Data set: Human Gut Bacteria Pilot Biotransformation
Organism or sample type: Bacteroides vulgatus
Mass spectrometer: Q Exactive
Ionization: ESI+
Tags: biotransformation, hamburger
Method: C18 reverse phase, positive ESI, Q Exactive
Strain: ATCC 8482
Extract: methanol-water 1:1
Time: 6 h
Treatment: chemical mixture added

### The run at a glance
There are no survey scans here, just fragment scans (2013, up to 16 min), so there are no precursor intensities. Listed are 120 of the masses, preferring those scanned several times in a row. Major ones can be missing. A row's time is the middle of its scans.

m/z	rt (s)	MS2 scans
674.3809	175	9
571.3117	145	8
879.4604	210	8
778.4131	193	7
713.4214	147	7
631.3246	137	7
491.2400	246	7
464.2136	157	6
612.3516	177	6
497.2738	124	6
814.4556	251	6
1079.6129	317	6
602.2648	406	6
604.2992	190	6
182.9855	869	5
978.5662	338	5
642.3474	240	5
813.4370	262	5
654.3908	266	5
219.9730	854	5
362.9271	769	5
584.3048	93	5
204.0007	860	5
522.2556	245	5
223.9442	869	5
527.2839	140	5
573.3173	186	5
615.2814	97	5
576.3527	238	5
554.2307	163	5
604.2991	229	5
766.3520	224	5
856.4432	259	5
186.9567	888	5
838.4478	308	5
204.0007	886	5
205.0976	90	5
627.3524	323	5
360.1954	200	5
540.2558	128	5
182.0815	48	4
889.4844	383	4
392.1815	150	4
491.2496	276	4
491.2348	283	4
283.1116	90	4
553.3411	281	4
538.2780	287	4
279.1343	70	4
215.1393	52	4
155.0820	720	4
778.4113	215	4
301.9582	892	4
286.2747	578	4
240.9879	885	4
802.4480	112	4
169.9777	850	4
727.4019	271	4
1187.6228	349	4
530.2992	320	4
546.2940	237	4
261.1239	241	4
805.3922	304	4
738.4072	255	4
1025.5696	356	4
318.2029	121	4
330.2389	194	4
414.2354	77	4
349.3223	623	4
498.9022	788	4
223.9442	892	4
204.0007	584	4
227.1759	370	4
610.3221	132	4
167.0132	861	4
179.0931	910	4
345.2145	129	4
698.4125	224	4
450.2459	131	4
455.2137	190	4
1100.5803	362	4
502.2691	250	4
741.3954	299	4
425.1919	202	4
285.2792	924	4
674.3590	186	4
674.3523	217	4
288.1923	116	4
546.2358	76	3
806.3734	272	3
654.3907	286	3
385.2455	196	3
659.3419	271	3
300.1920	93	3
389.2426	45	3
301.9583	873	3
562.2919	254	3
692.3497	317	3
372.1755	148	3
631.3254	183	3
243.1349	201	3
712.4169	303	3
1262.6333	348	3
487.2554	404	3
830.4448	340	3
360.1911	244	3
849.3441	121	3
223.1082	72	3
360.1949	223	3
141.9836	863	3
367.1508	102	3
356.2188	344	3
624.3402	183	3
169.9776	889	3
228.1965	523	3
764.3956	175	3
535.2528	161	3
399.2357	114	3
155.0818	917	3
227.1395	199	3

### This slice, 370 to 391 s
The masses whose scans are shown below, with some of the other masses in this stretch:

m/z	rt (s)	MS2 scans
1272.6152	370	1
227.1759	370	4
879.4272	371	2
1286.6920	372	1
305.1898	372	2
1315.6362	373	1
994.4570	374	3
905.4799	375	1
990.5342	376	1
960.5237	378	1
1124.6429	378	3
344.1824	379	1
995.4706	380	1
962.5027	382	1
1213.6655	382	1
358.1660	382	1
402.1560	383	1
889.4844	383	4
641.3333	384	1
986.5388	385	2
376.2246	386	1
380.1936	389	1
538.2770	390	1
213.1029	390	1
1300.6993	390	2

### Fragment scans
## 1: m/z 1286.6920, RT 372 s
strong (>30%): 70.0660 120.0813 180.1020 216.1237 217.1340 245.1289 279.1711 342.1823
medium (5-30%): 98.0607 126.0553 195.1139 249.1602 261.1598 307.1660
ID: Low-mass fragments fit 126.0553 C6H8NO2+, 120.0813 C8H10N+, 98.0607 C5H8NO+, 70.0660 C4H8N+. No formula scored well. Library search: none.

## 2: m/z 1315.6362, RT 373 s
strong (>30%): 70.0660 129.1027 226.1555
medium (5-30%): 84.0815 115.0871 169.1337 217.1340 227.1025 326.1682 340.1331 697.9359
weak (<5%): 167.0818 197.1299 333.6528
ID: Low-mass fragments fit 129.1027 C6H13N2O+, 115.0871 C5H11N2O+, 84.0815 C5H10N+, 70.0660 C4H8N+. No formula scored well. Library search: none.

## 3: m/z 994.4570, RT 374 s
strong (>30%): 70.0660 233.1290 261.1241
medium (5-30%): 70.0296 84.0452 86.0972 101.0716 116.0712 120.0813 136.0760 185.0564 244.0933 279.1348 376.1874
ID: Low-mass fragments fit 136.0760 C8H10NO+, 120.0813 C8H10N+, 116.0712 C5H10NO2+, 101.0716 C4H9N2O+, 86.0972 C5H12N+, 84.0452 C4H6NO+, 70.0660 C4H8N+, 70.0296 C3H4NO+. No formula scored well. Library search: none.

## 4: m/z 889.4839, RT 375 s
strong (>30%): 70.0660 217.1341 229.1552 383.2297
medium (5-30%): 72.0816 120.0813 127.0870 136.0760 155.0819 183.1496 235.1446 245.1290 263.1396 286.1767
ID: Tentatively CCC(C)C(NC(=O)C1CCCN1C(=O)CNC(=O)C1CCCN1C(=O)C(Cc1ccccc1)NC(=O)C1CCCN1C(=O)C(Cc1ccc(O)cc1)NC(=O)C(N)C(C)C)C(=O)O or a related isomer (C46H64N8O10, [M+H]+). (p = 0.52). Class: Carboxylic acids and derivatives.
Annotated peaks: 70.0660 C4H8N+; 72.0816 C4H10N+; 120.0813 C8H10N+; 127.0870 C6H11N2O+; 136.0760 C8H10NO+; 155.0819 C7H11N2O2+; 183.1496 C10H19N2O+; 217.1341 C13H17N2O+; 229.1552 C11H21N2O3+; 235.1446 C13H19N2O2+; 245.1290 C14H17N2O2+; 263.1396 C14H19N2O3+; 286.1767 C13H24N3O4+
Candidates for C46H64N8O10 [M+H]+, with the chance of each: CCC(C)C(NC(=O)C1CCCN1C(=O)CNC(=O)C1CCCN1C(=O)C(Cc1ccccc1)NC(=O)C1CCCN1C(=O)C(Cc1ccc(O)cc1)NC(=O)C(N)C(C)C)C(=O)O 0.23; CCC(C)C(NC(=O)C1CCCN1C(=O)CNC(=O)C1CCCN1C(=O)C(Cc1ccccc1)NC(=O)C1CCCN1C(=O)C(NC(=O)C(N)Cc1ccc(O)cc1)C(C)C)C(=O)O (in silico) 0.03; none of these 0.74

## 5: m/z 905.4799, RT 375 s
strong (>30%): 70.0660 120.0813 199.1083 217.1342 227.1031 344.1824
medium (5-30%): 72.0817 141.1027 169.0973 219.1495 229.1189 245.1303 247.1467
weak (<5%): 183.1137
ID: [M+H]+ of C46H64N8O11; probably CC(NC(=O)C(NC(=O)C(N)Cc1ccccc1)C(C)C)C(=O)N1CCCC1C(=O)NC(Cc1ccccc1)C(=O)N1CCCC1C(=O)NC(CCC(=O)O)C(=O)NC(C(=O)O)C(C)C or a near isomer. (p = 0.74). Class: Carboxylic acids and derivatives.
Annotated peaks: 70.0660 C4H8N+; 72.0817 C4H10N+; 120.0813 C8H10N+; 141.1027 C7H13N2O+; 169.0973 C8H13N2O2+; 183.1137 C9H15N2O2+; 199.1083 C9H15N2O3+; 217.1342 C13H17N2O+; 219.1495 C13H19N2O+; 227.1031 C10H15N2O4+; 229.1189 C10H17N2O4+; 245.1303 C14H17N2O2+; 344.1824 C15H26N3O6+

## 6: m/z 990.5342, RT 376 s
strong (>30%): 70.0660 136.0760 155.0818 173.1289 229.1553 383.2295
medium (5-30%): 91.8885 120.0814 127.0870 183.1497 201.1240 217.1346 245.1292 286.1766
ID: Ion C50H72N9O12+, likely [M+H]+ of C50H71N9O12; structure open. (p = 0.90).
Annotated peaks: 70.0660 C4H8N+; 120.0814 C8H10N+; 127.0870 C6H11N2O+; 136.0760 C8H10NO+; 155.0818 C7H11N2O2+; 173.1289 C8H17N2O2+; 183.1497 C10H19N2O+; 201.1240 C9H17N2O3+; 217.1346 C13H17N2O+; 229.1553 C11H21N2O3+; 245.1292 C14H17N2O2+; 286.1766 C13H24N3O4+

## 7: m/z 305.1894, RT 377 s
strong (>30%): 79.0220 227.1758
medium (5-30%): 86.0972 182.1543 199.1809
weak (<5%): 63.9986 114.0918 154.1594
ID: Low-mass fragments fit 86.0972 C5H12N+. Ranked ion formulas (unconfirmed): C14H29N2O3S+, score 0.12. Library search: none.

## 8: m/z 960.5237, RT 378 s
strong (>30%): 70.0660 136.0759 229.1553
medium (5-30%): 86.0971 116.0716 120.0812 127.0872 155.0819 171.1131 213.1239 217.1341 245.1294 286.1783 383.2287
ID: Tentative composition C49H70N9O11+. (p = 0.80).
Annotated peaks: 70.0660 C4H8N+; 86.0971 C5H12N+; 116.0716 C5H10NO2+; 120.0812 C8H10N+; 127.0872 C6H11N2O+; 136.0759 C8H10NO+; 155.0819 C7H11N2O2+; 171.1131 C8H15N2O2+; 213.1239 C10H17N2O3+; 217.1341 C13H17N2O+; 229.1553 C11H21N2O3+; 245.1294 C14H17N2O2+

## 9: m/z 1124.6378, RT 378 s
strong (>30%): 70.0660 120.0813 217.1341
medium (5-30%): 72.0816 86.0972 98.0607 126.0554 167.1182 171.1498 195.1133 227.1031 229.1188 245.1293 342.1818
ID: Low-mass fragments fit 171.1498 C9H19N2O+, 167.1182 C9H15N2O+, 126.0554 C6H8NO2+, 120.0813 C8H10N+, 98.0607 C5H8NO+, 86.0972 C5H12N+, 72.0816 C4H10N+, 70.0660 C4H8N+. No formula scored well. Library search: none.

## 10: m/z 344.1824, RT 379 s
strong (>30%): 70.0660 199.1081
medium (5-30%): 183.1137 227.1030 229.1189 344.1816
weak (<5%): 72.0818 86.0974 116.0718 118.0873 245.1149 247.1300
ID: Tentatively Pro-Glu-Val, CC(C)C(NC(=O)C(CCC(=O)O)NC(=O)C1CCCN1)C(=O)O or a related isomer (C15H25N3O6, [M+H]+). (p = 0.66). Class: Carboxylic acids and derivatives.
Annotated peaks: 70.0660 C4H8N+; 86.0974 C5H12N+; 183.1137 C9H15N2O2+; 199.1081 C9H15N2O3+; 227.1030 C10H15N2O4+; 229.1189 C10H17N2O4+; 344.1816 C15H26N3O6+ precursor

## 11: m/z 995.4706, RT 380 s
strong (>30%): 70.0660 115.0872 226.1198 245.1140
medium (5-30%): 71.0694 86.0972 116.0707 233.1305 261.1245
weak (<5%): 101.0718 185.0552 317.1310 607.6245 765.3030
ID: Low-mass fragments fit 116.0707 C5H10NO2+, 115.0872 C5H11N2O+, 86.0972 C5H12N+, 70.0660 C4H8N+. No formula scored well. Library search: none.

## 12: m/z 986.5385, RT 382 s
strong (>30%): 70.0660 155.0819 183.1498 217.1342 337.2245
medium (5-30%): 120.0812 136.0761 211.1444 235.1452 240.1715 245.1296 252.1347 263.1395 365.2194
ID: Tentatively CCC(C)C(NC(=O)C1CCCN1C(=O)CNC(=O)C1CCCN1C(=O)C(Cc1ccccc1)NC(=O)C1CCCN1C(=O)C(Cc1ccc(O)cc1)NC(=O)C(N)C(C)C)C(=O)N1CCCC1C(=O)O or a related isomer (C51H71N9O11, [M+H]+). (p = 0.52).
Annotated peaks: 70.0660 C4H8N+; 120.0812 C8H10N+; 136.0761 C8H10NO+; 155.0819 C7H11N2O2+; 183.1498 C10H19N2O+; 211.1444 C11H19N2O2+; 217.1342 C13H17N2O+; 235.1452 C13H19N2O2+; 240.1715 C12H22N3O2+; 245.1296 C14H17N2O2+; 252.1347 C12H18N3O3+; 263.1395 C14H19N2O3+
Candidates for C51H71N9O11 [M+H]+, with the chance of each: CCC(C)C(NC(=O)C1CCCN1C(=O)CNC(=O)C1CCCN1C(=O)C(Cc1ccccc1)NC(=O)C1CCCN1C(=O)C(Cc1ccc(O)cc1)NC(=O)C(N)C(C)C)C(=O)N1CCCC1C(=O)O 0.35; none of these 0.65

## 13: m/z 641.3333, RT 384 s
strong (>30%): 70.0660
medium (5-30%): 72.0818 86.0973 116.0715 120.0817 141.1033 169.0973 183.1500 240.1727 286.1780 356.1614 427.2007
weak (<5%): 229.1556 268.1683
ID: Tentative composition C32H45N6O8+. (p = 0.66).
Annotated peaks: 70.0660 C4H8N+; 72.0818 C4H10N+; 86.0973 C5H12N+; 116.0715 C5H10NO2+; 120.0817 C8H10N+; 141.1033 C7H13N2O+; 169.0973 C8H13N2O2+; 183.1500 C10H19N2O+; 229.1556 C11H21N2O3+; 286.1780 C13H24N3O4+; 356.1614 C19H22N3O4+

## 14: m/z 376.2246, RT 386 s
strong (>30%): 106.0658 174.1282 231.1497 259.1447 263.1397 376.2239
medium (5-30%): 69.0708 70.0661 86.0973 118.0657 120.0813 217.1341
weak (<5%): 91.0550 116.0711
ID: Tentative composition C20H30N3O4+. (p = 0.88). Class: Carboxylic acids and derivatives.
Annotated peaks: 69.0708 C5H9+; 70.0661 C4H8N+; 86.0973 C5H12N+; 91.0550 C7H7+; 106.0658 C7H8N+; 116.0711 C5H10NO2+; 118.0657 C8H8N+; 120.0813 C8H10N+; 174.1282 C12H16N+; 217.1341 C13H17N2O+; 231.1497 C14H19N2O+; 259.1447 C15H19N2O2+; 263.1397 C14H19N2O3+; 376.2239 C20H30N3O4+ precursor

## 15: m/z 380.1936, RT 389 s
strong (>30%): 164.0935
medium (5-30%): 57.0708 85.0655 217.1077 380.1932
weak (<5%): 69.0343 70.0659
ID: Ion C17H26N5O5+, likely [M+H]+ of C17H25N5O5; structure open. (p = 0.90). Class: Purine nucleosides.
Annotated peaks: 57.0708 C4H9+; 85.0655 C5H9O+; 164.0935 C7H10N5+; 217.1077 C10H17O5+; 380.1932 C17H26N5O5+ precursor
Candidates for C17H25N5O5 [M+H]+, with the chance of each: CC(C)CC(=O)OCC1OC(n2cnc3c(N(C)C)ncnc32)C(O)C1O (in silico) 0.09; CCCCC(=O)OC1C(O)C(CO)OC1n1cnc2c(N(C)C)ncnc21 0.07; CCCCC(=O)OC1C(O)C(O)COC1n1cnc2c(N(C)C)ncnc21 0.04; Cc1nc2c(ncn2C2OC(CO)C(O)C2OC(=O)CC(C)C)c(=N)n1C 0.04; none of these 0.76

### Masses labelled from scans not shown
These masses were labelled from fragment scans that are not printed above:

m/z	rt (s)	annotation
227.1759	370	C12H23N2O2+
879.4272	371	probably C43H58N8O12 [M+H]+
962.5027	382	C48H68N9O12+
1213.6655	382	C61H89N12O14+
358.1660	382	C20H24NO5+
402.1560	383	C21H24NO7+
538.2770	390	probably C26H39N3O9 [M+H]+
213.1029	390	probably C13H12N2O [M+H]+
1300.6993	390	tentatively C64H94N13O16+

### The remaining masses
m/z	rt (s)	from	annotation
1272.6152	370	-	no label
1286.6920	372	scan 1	no label
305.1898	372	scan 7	no label
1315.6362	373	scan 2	no label
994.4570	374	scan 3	no label
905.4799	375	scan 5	likely CC(NC(=O)C(NC(=O)C(N)Cc1ccccc1)C(C)C)C(=O)N1CCCC1C(=O)NC(Cc1ccccc1)C(=O)N1CCCC1C(=O)NC(CCC(=O)O)C(=O)NC(C(=O)O)C(C)C or an isomer, C46H64N8O11 [M+H]+
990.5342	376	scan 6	probably C50H71N9O12 [M+H]+
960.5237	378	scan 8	tentatively C49H70N9O11+
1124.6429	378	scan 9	no label
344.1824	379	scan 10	tentatively Pro-Glu-Val or an isomer, C15H25N3O6 [M+H]+
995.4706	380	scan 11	no label
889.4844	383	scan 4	tentatively CCC(C)C(NC(=O)C1CCCN1C(=O)CNC(=O)C1CCCN1C(=O)C(Cc1ccccc1)NC(=O)C1CCCN1C(=O)C(Cc1ccc(O)cc1)NC(=O)C(N)C(C)C)C(=O)O or an isomer, C46H64N8O10 [M+H]+
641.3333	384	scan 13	tentatively C32H45N6O8+
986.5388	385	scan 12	tentatively CCC(C)C(NC(=O)C1CCCN1C(=O)CNC(=O)C1CCCN1C(=O)C(Cc1ccccc1)NC(=O)C1CCCN1C(=O)C(Cc1ccc(O)cc1)NC(=O)C(N)C(C)C)C(=O)N1CCCC1C(=O)O or an isomer, C51H71N9O11 [M+H]+
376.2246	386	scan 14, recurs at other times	tentatively C20H30N3O4+ (perhaps background, or a peak's tail)
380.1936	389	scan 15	probably C17H25N5O5 [M+H]+